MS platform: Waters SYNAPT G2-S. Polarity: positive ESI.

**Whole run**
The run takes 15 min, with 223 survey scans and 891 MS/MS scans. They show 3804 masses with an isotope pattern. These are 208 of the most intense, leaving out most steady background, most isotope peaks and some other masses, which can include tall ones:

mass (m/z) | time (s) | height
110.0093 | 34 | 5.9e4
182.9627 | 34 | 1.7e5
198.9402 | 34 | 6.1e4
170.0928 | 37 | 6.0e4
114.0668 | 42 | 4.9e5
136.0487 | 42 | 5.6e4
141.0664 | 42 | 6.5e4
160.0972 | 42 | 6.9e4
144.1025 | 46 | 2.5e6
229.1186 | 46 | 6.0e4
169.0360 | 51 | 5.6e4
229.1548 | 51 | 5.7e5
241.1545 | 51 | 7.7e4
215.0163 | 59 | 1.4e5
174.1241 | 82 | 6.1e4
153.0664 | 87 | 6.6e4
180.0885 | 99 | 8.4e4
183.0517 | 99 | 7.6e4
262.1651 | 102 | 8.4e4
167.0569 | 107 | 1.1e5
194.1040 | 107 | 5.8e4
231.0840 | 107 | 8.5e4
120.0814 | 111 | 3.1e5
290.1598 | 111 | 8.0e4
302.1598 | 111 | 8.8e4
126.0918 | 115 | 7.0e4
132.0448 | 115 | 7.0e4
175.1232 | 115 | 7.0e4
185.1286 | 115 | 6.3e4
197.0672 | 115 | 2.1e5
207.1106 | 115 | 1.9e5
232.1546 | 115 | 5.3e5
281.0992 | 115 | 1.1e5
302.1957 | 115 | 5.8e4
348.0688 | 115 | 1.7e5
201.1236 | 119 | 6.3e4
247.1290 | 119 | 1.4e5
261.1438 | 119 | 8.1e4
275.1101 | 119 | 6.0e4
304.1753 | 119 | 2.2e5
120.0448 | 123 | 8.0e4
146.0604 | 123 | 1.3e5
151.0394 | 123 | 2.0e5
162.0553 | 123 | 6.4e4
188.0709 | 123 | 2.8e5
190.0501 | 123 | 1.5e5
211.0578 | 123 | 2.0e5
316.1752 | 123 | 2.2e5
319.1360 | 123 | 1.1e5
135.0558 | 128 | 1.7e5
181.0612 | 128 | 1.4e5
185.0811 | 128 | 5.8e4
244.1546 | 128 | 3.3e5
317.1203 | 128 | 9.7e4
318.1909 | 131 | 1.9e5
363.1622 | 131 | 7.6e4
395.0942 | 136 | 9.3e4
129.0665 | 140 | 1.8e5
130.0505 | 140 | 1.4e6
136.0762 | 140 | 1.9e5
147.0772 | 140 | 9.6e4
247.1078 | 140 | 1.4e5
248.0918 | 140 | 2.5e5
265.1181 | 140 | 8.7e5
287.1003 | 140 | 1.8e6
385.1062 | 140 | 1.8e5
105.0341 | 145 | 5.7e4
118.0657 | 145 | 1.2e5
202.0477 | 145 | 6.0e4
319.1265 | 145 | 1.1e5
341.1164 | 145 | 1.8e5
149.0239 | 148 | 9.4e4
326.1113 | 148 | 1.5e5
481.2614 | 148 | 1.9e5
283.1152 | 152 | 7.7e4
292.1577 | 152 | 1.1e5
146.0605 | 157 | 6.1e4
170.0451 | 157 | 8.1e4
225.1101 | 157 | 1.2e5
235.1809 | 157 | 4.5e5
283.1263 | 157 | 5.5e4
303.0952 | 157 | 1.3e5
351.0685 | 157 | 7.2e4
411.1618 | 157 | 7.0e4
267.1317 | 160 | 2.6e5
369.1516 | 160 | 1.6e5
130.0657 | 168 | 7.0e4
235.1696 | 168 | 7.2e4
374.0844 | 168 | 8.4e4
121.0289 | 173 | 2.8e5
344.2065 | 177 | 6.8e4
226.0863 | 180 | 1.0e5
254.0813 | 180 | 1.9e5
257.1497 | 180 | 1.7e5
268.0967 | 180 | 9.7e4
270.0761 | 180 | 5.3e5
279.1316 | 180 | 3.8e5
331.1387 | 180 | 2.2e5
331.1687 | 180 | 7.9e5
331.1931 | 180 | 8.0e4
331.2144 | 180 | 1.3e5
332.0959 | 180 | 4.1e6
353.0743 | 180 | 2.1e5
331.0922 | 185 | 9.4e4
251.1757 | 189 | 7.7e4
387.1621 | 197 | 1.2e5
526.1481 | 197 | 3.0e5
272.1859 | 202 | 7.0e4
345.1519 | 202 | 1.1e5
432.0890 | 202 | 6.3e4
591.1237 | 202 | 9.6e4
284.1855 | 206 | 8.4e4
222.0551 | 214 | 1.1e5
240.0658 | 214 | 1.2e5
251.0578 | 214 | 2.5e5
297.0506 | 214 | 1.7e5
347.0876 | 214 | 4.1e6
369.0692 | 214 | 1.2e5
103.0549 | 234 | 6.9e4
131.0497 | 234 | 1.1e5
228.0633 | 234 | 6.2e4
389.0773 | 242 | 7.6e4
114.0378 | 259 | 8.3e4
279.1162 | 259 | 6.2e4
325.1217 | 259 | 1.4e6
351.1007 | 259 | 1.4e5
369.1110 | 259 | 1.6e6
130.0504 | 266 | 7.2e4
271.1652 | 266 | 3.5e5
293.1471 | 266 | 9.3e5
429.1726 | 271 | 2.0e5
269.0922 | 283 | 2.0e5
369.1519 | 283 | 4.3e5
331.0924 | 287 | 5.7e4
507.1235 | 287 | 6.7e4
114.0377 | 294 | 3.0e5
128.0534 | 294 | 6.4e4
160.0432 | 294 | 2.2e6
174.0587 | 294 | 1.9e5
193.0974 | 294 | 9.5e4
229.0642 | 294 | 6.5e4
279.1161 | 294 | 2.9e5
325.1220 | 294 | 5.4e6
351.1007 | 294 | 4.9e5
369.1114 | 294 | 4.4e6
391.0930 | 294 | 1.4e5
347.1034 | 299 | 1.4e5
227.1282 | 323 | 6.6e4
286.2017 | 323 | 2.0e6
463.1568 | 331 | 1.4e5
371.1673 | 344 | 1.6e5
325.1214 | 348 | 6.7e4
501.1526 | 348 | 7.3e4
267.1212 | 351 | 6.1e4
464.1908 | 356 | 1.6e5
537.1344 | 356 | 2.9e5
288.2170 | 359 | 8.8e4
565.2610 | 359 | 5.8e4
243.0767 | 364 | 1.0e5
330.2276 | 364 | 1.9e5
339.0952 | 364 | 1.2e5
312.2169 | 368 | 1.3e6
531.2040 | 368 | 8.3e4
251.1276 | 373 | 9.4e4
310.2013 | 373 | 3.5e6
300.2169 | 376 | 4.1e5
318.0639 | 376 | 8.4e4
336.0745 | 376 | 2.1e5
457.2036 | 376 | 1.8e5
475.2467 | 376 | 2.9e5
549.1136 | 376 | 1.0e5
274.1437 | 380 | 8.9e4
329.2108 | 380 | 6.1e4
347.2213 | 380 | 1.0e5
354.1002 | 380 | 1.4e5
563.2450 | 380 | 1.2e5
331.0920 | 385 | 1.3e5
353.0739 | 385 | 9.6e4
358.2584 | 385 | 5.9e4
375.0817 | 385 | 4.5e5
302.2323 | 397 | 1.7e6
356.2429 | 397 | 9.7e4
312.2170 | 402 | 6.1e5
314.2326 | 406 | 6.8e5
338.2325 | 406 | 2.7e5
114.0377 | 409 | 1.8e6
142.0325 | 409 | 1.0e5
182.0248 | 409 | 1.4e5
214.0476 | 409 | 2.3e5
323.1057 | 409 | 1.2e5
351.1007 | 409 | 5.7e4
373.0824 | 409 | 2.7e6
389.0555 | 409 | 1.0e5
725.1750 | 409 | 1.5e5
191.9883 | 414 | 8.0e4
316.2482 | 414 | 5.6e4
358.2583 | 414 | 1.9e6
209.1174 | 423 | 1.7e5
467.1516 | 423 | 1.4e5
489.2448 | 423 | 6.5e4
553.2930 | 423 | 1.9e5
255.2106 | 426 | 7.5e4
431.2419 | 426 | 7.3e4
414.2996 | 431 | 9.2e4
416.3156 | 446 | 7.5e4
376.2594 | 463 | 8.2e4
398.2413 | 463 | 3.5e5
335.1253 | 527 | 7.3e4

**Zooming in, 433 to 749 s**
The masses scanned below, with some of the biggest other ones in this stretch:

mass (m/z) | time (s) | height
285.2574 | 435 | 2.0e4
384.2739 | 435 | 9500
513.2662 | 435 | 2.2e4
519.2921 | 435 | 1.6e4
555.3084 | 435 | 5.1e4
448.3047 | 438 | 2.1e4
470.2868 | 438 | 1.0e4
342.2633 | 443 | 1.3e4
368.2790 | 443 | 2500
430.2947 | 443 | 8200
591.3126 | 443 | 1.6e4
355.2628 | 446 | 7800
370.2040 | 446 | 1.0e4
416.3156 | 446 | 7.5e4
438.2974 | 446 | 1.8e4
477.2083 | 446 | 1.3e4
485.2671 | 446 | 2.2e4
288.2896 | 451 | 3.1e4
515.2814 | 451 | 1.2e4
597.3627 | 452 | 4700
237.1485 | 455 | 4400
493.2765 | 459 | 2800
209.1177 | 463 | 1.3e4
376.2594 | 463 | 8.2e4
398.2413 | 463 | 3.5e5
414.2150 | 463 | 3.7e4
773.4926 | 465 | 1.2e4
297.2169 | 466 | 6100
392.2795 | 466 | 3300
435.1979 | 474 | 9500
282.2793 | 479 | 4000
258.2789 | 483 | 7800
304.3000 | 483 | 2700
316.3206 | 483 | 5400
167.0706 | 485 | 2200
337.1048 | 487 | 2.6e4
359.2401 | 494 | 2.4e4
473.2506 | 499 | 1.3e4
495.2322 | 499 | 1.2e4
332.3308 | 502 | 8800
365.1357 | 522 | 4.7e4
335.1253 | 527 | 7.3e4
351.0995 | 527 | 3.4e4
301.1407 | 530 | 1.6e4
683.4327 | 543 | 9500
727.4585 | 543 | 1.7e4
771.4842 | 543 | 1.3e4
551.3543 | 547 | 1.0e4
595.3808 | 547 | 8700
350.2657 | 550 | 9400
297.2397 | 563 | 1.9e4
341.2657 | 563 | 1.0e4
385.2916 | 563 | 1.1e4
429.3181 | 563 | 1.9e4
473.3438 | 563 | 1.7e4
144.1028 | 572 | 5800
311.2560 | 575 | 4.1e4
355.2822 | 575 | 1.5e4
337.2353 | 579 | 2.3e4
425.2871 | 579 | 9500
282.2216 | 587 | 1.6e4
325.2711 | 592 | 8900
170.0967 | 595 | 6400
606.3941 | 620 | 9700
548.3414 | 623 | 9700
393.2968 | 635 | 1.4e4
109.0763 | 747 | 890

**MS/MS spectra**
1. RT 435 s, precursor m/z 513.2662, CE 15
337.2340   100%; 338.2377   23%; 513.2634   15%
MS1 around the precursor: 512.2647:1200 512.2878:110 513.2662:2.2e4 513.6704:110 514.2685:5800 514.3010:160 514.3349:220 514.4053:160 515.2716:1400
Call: Ion C24H42NaO10+, likely [M+Na]+ of C24H42O10; structure open. Class: Fatty Acyls.
Ranked candidates for C24H42O10 [M+Na]+: 10-Hydroxy-octadec-12Z-enoate-9-glucuronide, CCCCCC=CCC(O)C(CCCCCCCC(=O)O)OC1OC(C(=O)O)C(O)C(O)C1O 9%; 9-Hydroxy-10-O-glucuronoside-12Z-octadecenoate, CCCCCC=CCC(OC1OC(C(=O)O)C(O)C(O)C1O)C(O)CCCCCCCC(=O)O 7%; 12-Hydroxy-13-O-glucuronoside-octadec-9Z-enoate, CCCCCC(O)C(CC=CCCCCCCCC(=O)O)OC1OC(C(=O)O)C(O)C(O)C1O 6%; 12-O-Glucuronoside-13-hydroxyoctadec-9Z-enoate, CCCCCC(OC1OC(C(=O)O)C(O)C(O)C1O)C(O)CC=CCCCCCCCC(=O)O 6%; none of these 72%
Peaks: 337.2340 = C18H34NaO4+; 513.2634 = C24H42NaO10+ precursor

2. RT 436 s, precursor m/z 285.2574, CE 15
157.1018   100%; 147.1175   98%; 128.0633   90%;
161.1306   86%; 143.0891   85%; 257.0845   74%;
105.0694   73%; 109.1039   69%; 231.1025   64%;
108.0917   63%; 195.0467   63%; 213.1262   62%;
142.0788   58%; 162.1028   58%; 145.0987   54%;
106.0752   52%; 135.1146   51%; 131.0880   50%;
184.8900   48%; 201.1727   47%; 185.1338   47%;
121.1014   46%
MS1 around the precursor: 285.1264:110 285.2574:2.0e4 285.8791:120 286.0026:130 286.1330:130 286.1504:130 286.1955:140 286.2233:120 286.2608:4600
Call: The ion is C21H33+. A better scan would help confirm this. Some main peaks are unassigned, so the spectrum may be mixed.

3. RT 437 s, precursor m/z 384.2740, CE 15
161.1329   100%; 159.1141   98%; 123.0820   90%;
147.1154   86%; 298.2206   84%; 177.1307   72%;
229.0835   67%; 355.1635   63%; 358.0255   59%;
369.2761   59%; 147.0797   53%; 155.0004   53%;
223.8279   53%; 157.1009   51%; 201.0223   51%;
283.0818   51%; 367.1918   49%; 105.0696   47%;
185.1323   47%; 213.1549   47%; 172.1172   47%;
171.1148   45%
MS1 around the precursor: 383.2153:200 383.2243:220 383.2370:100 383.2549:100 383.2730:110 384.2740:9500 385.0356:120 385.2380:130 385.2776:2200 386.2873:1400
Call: Ion formula probably C21H38NO5+. Some main peaks are unassigned, so the spectrum may be mixed.

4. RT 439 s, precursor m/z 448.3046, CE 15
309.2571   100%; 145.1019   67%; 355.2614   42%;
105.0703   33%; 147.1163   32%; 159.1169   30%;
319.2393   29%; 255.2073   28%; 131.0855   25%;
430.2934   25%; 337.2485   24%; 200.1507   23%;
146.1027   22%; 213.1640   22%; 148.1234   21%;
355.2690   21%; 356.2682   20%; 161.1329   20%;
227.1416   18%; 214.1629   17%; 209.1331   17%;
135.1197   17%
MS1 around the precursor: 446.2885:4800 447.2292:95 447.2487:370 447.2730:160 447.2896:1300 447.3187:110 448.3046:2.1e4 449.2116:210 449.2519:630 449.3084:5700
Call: Ion C26H42NO5+, likely [M+H]+ of C26H41NO5; structure open. Class: Steroids and steroid derivatives.
Ranked candidates for C26H41NO5 [M+H]+: CC(=CCC(=O)NCC(=O)O)C1CCC2C3C(O)CC4CC(O)CCC4(C)C3CCC12C (in silico) 22%; none of these 78%
Peaks: 105.0703 = C8H9+; 131.0855 = C10H11+; 145.1019 = C11H13+; 147.1163 = C11H15+; 159.1169 = C12H15+; 161.1329 = C12H17+; 209.1331 = C16H17+; 213.1640 = C16H21+; 227.1416 = C16H19O+; 309.2571 = C23H33+; 355.2614 = C24H35O2+ (C2H7NO3 lost); 430.2934 = C26H40NO4+ (H2O lost)

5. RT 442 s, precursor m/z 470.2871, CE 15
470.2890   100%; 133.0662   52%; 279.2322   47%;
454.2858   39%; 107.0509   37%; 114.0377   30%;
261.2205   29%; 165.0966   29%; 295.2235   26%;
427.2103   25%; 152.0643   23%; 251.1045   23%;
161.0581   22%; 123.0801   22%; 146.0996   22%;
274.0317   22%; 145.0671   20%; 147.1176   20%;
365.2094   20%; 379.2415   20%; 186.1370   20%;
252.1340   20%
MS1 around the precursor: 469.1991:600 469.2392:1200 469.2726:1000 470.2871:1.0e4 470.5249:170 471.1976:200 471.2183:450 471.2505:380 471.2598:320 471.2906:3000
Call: Appears at about the same time as scan 4, and together they fit one molecule, C26H41NO5, as [M+H]+ there and [M+Na]+ here. That would make the ion C26H41NNaO5+.
Ranked candidates for C26H41NO5 [M+Na]+: CC(CCC(=O)NCC(=O)O)C1CCC2C3CCC4CC(=O)CCC4(C)C3CC(O)C12C (in silico) 12%; none of these 88%
Peaks: 123.0801 = C8H11O+; 133.0662 = C9H9O+; 147.1176 = C11H15+; 161.0581 = C8H10NaO2+; 251.1045 = C15H16NaO2+; 295.2235 = C16H32NaO3+; 470.2890 = C26H41NNaO5+ precursor

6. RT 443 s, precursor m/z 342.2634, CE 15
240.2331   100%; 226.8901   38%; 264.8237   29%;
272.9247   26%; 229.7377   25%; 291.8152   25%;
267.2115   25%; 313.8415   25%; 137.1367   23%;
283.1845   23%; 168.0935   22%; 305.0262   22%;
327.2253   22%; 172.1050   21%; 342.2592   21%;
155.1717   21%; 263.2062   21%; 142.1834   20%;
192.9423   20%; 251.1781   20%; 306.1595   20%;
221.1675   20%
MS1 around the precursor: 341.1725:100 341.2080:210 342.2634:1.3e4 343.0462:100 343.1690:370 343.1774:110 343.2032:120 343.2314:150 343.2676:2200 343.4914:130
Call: The ion is C19H36NO4+. A better scan would help confirm this. Some main peaks are unassigned, so the spectrum may be mixed.

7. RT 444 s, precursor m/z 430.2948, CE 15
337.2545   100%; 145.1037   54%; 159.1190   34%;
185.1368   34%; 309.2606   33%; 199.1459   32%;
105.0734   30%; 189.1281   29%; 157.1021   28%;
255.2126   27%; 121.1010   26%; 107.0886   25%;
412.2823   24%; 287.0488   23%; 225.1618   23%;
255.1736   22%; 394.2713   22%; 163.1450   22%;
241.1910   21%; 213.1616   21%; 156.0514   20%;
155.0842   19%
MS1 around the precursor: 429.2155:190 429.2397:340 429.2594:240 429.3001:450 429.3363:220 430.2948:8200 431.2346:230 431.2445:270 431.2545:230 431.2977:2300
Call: Ion formula probably C26H40NO4+. Some main peaks are unassigned, so the spectrum may be mixed.

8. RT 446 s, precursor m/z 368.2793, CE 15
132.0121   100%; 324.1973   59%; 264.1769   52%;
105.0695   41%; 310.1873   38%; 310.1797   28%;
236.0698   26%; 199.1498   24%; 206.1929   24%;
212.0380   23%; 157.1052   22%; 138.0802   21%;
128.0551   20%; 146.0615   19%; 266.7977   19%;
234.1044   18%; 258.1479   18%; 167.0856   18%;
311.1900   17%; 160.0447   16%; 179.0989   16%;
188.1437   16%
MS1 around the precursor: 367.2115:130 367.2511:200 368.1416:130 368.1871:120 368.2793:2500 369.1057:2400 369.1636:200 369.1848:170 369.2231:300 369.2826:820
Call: Ion formula probably C21H38NO4+. A better scan would help confirm this. Some main peaks are unassigned, so the spectrum may be mixed.

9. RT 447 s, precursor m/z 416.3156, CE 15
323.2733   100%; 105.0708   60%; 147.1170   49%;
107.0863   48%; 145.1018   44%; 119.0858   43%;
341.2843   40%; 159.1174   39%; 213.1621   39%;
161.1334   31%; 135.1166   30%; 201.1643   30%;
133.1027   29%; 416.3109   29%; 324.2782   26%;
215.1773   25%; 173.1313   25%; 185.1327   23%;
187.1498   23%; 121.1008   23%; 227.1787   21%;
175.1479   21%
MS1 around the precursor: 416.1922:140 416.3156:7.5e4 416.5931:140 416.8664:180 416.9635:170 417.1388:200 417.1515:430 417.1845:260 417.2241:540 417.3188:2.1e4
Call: [M+H-H2O]+ of C26H43NO4; a weak lead is Glycolithocholic acid, CC(CCC(=O)NCC(=O)O)C1CCC2C3CCC4CC(O)CCC4(C)C3CCC12C or something close to it. Class: Steroids and steroid derivatives.
Peaks: 105.0708 = C8H9+; 107.0863 = C8H11+; 119.0858 = C9H11+; 121.1008 = C9H13+; 133.1027 = C10H13+; 135.1166 = C10H15+; 145.1018 = C11H13+; 147.1170 = C11H15+; 159.1174 = C12H15+; 161.1334 = C12H17+; 173.1313 = C13H17+; 175.1479 = C13H19+; 185.1327 = C14H17+; 187.1498 = C14H19+; 201.1643 = C15H21+; 213.1621 = C16H21+; 227.1787 = C17H23+; 323.2733 = C24H35+ (C2H7NO3 lost); 341.2843 = C24H37O+ (C2H5NO2 lost)

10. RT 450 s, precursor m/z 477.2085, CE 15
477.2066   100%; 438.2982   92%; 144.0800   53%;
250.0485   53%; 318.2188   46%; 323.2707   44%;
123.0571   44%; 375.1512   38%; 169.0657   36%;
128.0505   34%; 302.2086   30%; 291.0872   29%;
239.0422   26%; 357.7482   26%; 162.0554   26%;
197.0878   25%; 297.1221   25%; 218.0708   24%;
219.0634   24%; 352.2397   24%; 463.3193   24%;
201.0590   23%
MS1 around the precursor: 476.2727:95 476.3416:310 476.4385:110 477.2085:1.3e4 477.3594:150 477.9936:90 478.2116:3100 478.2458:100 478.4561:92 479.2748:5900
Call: Low-mass fragments fit 128.0505 C9H6N+.

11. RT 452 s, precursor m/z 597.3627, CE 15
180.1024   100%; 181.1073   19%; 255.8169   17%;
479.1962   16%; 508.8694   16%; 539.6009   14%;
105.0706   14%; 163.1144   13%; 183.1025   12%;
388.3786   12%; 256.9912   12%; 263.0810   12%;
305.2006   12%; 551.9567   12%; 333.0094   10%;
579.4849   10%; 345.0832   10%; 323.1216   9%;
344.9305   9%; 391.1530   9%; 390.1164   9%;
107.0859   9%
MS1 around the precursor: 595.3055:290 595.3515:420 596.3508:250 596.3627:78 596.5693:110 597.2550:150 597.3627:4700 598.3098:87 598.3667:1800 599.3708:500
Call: [M+H]+ of C33H48N4O6; best candidate, uncertain: Stercobilinogen, CCC1C(=O)NC(Cc2[nH]c(Cc3[nH]c(CC4NC(=O)C(C)C4CC)c(C)c3CCC(=O)O)c(CCC(=O)O)c2C)C1C. Class: Tetrapyrroles and derivatives. A better scan would help confirm this.
Ranked candidates for C33H48N4O6 [M+H]+: Stercobilinogen, CCC1C(=O)NC(Cc2[nH]c(Cc3[nH]c(CC4NC(=O)C(C)C4CC)c(C)c3CCC(=O)O)c(CCC(=O)O)c2C)C1C 67%; none of these 33%
Peaks: 105.0706 = C8H9+; 107.0859 = C8H11+; 180.1024 = C10H14NO2+; 183.1025 = C10H15O3+; 263.0810 = C16H11N2O2+; 305.2006 = C21H25N2+; 323.1216 = C15H19N2O6+; 345.0832 = C15H13N4O6+

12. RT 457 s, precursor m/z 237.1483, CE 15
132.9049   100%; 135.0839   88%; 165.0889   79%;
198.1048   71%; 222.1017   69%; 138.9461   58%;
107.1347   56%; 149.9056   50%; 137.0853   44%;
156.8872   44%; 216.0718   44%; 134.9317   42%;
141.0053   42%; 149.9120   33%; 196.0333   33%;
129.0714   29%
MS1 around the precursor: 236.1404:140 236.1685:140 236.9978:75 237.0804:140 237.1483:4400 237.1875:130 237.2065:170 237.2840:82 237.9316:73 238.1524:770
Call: The ion is C14H21O3+. A better scan would help confirm this. Some main peaks are unassigned, so the spectrum may be mixed.

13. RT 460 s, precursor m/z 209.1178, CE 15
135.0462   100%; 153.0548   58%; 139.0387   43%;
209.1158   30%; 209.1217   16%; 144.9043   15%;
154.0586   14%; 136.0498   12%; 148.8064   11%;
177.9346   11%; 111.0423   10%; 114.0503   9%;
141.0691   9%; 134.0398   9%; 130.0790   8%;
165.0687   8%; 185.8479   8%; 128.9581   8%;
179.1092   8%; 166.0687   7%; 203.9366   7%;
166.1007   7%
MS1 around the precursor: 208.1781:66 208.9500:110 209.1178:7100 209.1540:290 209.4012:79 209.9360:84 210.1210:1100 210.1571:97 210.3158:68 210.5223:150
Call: Ion formula probably C12H17O3+. Some main peaks are unassigned, so the spectrum may be mixed.

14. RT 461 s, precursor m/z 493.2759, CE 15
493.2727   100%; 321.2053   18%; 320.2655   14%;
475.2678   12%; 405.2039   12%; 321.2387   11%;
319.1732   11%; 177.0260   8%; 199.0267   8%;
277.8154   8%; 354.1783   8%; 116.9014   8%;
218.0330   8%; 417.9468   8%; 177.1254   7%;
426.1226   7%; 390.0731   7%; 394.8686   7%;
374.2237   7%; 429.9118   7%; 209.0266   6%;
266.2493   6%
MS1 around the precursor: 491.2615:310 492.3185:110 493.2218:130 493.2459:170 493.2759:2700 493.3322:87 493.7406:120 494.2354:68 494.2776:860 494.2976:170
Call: Tentative formulas, best first: C22H41N2O10+, score 0.20. Precursor loses H2O to 475.2678.

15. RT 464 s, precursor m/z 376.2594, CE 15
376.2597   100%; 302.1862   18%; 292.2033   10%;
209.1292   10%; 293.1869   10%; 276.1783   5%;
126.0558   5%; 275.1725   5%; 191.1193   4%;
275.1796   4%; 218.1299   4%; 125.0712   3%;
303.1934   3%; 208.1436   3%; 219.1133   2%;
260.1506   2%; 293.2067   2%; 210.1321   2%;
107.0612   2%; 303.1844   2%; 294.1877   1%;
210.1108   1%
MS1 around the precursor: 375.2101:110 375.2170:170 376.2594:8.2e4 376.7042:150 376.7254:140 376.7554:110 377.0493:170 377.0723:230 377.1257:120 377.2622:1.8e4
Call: [M+H]+ of C21H33N3O3; best candidate, uncertain: CC(C)(C)C(=O)Nc1cc(NC(=O)C(C)(C)C)cc(NC(=O)C(C)(C)C)c1. Class: Benzene and substituted derivatives.
Ranked candidates for C21H33N3O3 [M+H]+: CC(C)(C)C(=O)Nc1cc(NC(=O)C(C)(C)C)cc(NC(=O)C(C)(C)C)c1 69%; none of these 31%
Peaks: 107.0612 = C6H7N2+; 125.0712 = C6H9N2O+; 126.0558 = C6H8NO2+; 191.1193 = C11H15N2O+; 208.1436 = C11H18N3O+; 209.1292 = C11H17N2O2+; 210.1108 = C11H16NO3+; 218.1299 = C12H16N3O+; 219.1133 = C12H15N2O2+; 292.2033 = C16H26N3O2+ (C5H8O lost); 293.1869 = C16H25N2O3+ (C5H9N lost); 302.1862 = C17H24N3O2+ (C4H10O lost); 303.1934 = C19H27O3+ (C2H7N3 lost); 376.2597 = C21H34N3O3+ precursor

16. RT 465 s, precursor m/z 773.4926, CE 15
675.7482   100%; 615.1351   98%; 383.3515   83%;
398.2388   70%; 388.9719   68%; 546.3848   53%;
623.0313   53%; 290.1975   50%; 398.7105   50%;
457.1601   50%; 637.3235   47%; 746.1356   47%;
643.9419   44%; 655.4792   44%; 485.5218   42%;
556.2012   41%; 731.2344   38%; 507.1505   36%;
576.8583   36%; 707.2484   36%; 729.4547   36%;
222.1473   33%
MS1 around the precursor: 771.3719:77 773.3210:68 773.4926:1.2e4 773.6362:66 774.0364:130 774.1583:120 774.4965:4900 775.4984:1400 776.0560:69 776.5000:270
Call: The ion is C42H66N6NaO6+. Another ion of the same compound would help confirm this. Some main peaks are unassigned, so the spectrum may be mixed.

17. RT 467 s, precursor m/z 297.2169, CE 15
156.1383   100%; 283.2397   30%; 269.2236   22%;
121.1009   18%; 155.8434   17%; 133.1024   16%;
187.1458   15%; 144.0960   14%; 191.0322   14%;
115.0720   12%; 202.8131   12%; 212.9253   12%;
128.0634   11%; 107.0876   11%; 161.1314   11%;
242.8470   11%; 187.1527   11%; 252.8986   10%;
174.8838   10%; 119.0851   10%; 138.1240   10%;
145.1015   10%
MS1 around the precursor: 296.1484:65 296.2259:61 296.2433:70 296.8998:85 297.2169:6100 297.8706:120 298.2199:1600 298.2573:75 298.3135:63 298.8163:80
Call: Tentative formulas, best first: C16H29N2O3+, score 0.37. Precursor loses CO to 269.2236. Low-mass fragments fit 145.1015 C11H13+, 133.1024 C10H13+.

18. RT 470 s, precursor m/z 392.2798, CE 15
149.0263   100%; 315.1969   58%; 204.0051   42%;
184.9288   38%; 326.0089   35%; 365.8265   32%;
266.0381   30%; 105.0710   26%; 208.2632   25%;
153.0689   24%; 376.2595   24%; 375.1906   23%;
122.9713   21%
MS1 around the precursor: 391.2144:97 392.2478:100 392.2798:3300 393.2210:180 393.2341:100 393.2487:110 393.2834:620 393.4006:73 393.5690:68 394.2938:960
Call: Ion formula probably C23H38NO4+. A better scan would help confirm this.

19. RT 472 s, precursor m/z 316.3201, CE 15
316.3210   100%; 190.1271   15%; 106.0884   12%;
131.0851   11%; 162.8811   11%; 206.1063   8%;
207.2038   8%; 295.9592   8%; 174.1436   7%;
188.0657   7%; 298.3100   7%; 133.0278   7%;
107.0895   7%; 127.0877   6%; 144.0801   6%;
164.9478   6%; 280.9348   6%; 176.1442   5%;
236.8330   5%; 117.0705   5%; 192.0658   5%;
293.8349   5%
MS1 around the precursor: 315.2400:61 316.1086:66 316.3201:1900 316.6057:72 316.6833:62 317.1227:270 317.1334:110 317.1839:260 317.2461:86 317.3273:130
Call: Ion formula probably C19H42NO2+. A better scan would help confirm this.

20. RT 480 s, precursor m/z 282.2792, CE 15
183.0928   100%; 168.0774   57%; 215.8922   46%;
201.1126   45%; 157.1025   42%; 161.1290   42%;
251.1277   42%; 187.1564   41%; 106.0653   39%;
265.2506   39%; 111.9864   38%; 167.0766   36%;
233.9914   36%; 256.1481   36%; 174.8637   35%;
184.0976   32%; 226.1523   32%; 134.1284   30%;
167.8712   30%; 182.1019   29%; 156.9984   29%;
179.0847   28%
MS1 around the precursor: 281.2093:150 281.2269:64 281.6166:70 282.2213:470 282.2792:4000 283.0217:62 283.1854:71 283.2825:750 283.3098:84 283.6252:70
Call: Ion formula probably C18H36NO+. Some main peaks are unassigned, so the spectrum may be mixed.

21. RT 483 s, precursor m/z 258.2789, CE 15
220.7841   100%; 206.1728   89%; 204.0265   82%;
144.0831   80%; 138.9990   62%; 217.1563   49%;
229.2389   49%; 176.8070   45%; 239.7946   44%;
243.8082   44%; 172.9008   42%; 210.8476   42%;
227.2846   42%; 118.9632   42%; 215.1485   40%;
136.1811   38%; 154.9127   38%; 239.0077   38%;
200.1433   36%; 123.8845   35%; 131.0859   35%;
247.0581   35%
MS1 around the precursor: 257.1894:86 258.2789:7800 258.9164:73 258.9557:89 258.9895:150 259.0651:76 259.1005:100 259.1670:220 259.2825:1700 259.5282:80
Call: Ion formula probably C16H36NO+. A better scan would help confirm this. Some main peaks are unassigned, so the spectrum may be mixed.

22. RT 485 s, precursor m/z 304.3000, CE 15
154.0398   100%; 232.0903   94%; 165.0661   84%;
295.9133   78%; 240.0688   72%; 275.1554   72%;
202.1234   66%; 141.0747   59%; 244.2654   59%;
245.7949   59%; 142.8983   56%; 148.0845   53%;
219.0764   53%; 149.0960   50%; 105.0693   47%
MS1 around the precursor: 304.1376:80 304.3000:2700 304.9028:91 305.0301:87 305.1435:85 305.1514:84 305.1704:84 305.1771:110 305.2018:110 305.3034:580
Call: Ion formula probably C21H38N+. A better scan would help confirm this. Some main peaks are unassigned, so the spectrum may be mixed.

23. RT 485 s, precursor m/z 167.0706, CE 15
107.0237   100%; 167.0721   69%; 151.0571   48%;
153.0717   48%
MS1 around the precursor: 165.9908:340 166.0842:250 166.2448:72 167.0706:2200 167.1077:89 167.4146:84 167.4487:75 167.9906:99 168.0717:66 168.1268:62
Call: Ion formula probably C9H11O3+. A better scan would help confirm this. Some main peaks are unassigned, so the spectrum may be mixed.

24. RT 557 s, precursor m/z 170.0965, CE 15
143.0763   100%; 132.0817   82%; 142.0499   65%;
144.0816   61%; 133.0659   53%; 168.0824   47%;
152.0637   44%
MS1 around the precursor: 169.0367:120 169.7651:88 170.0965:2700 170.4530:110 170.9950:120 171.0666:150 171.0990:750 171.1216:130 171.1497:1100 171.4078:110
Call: The ion is C12H12N+. A better scan would help confirm this. Some main peaks are unassigned, so the spectrum may be mixed.

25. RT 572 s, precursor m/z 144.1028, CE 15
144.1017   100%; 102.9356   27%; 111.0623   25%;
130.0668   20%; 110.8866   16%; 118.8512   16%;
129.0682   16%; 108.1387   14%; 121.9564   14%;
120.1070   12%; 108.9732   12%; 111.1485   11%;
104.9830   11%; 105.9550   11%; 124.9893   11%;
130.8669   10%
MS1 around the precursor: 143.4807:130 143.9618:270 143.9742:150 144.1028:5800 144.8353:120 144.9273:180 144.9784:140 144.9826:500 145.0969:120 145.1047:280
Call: Ion formula probably C7H14NO2+. A better scan would help confirm this. Some main peaks are unassigned, so the spectrum may be mixed.

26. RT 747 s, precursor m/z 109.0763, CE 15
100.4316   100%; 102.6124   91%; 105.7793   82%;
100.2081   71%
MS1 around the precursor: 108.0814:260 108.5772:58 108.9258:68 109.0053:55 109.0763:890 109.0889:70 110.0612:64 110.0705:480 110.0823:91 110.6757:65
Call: Ion formula probably C6H9N2+. May be an in-source fragment. Some main peaks are unassigned, so the spectrum may be mixed. The spectrum may be mixed.

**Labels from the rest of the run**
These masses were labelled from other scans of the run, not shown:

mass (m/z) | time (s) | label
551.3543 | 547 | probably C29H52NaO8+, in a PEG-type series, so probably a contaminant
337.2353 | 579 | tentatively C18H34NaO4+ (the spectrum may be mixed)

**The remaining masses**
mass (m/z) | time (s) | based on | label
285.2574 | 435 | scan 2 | probably C21H33+ (the spectrum may be mixed)
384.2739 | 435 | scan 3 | tentatively C21H38NO5+ (the spectrum may be mixed)
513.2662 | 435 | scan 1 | probably C24H42O10 [M+Na]+
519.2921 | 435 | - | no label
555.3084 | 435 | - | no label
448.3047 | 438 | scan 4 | probably C26H41NO5 [M+H]+
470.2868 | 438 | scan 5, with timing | probably [M+Na]+ of the molecule that gives 448.3047 (C26H41NO5)
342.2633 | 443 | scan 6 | probably C19H36NO4+ (the spectrum may be mixed)
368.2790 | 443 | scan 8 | tentatively C21H38NO4+ (the spectrum may be mixed)
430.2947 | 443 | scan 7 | tentatively C26H40NO4+ (the spectrum may be mixed)
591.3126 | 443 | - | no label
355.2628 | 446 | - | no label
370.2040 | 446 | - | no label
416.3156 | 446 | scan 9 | tentatively Glycolithocholic acid or an isomer, C26H43NO4 [M+H-H2O]+
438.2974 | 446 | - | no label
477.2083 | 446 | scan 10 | no label
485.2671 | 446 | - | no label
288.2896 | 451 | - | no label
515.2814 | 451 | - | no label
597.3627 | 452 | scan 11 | tentatively Stercobilinogen, C33H48N4O6 [M+H]+
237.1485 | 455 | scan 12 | probably C14H21O3+ (the spectrum may be mixed)
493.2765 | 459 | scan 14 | no label
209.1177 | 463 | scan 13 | tentatively C12H17O3+ (the spectrum may be mixed)
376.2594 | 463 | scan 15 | tentatively CC(C)(C)C(=O)Nc1cc(NC(=O)C(C)(C)C)cc(NC(=O)C(C)(C)C)c1, C21H33N3O3 [M+H]+, usually a lab contaminant
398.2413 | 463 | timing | probably [M+Na]+ of the molecule that gives 376.2594 (C21H33N3O3), usually a lab contaminant
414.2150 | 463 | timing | probably [M+K]+ of the molecule that gives 376.2594 (C21H33N3O3), usually a lab contaminant
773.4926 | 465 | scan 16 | probably C42H66N6NaO6+ (the spectrum may be mixed)
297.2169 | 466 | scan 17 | no label
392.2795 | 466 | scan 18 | tentatively C23H38NO4+
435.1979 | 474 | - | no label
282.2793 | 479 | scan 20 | tentatively C18H36NO+ (the spectrum may be mixed)
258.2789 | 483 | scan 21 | tentatively C16H36NO+ (the spectrum may be mixed)
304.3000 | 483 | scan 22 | tentatively C21H38N+ (the spectrum may be mixed)
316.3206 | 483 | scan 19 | tentatively C19H42NO2+
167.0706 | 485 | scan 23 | tentatively C9H11O3+ (the spectrum may be mixed)
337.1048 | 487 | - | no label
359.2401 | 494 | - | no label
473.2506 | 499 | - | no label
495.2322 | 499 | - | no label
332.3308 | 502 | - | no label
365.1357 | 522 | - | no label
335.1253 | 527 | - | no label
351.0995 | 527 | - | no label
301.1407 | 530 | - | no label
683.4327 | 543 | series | likely a PEG-type polymer or detergent, one of a series with steps of C2H4O
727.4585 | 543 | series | likely a PEG-type polymer or detergent, one of a series with steps of C2H4O
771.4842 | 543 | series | likely a PEG-type polymer or detergent, one of a series with steps of C2H4O
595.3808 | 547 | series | likely a PEG-type polymer or detergent, one of a series with steps of C2H4O
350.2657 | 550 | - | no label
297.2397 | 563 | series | likely a PEG-type polymer or detergent, one of a series with steps of C2H4O
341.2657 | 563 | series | likely a PEG-type polymer or detergent, one of a series with steps of C2H4O
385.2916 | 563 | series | likely a PEG-type polymer or detergent, one of a series with steps of C2H4O
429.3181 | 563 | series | likely a PEG-type polymer or detergent, one of a series with steps of C2H4O
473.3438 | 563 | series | likely a PEG-type polymer or detergent, one of a series with steps of C2H4O
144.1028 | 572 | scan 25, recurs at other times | tentatively C7H14NO2+ (the spectrum may be mixed) (perhaps background, or a peak's tail)
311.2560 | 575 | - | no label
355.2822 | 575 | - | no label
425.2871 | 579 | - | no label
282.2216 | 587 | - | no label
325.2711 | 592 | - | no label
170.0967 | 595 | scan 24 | probably C12H12N+ (the spectrum may be mixed)
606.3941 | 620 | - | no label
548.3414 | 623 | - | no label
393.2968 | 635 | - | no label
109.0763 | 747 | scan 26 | tentatively C6H9N2+ (the spectrum may be mixed)

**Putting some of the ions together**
- At 438 s, 2 masses probably come from one molecule, C26H41NO5: 448.3047 [M+H]+ and 470.2868 [M+Na]+.
- At 463 s, 3 masses probably come from one molecule, tentatively CC(C)(C)C(=O)Nc1cc(NC(=O)C(C)(C)C)cc(NC(=O)C(C)(C)C)c1 (C21H33N3O3), usually a lab contaminant: 376.2594 [M+H]+, 398.2413 [M+Na]+ and 414.2150 [M+K]+.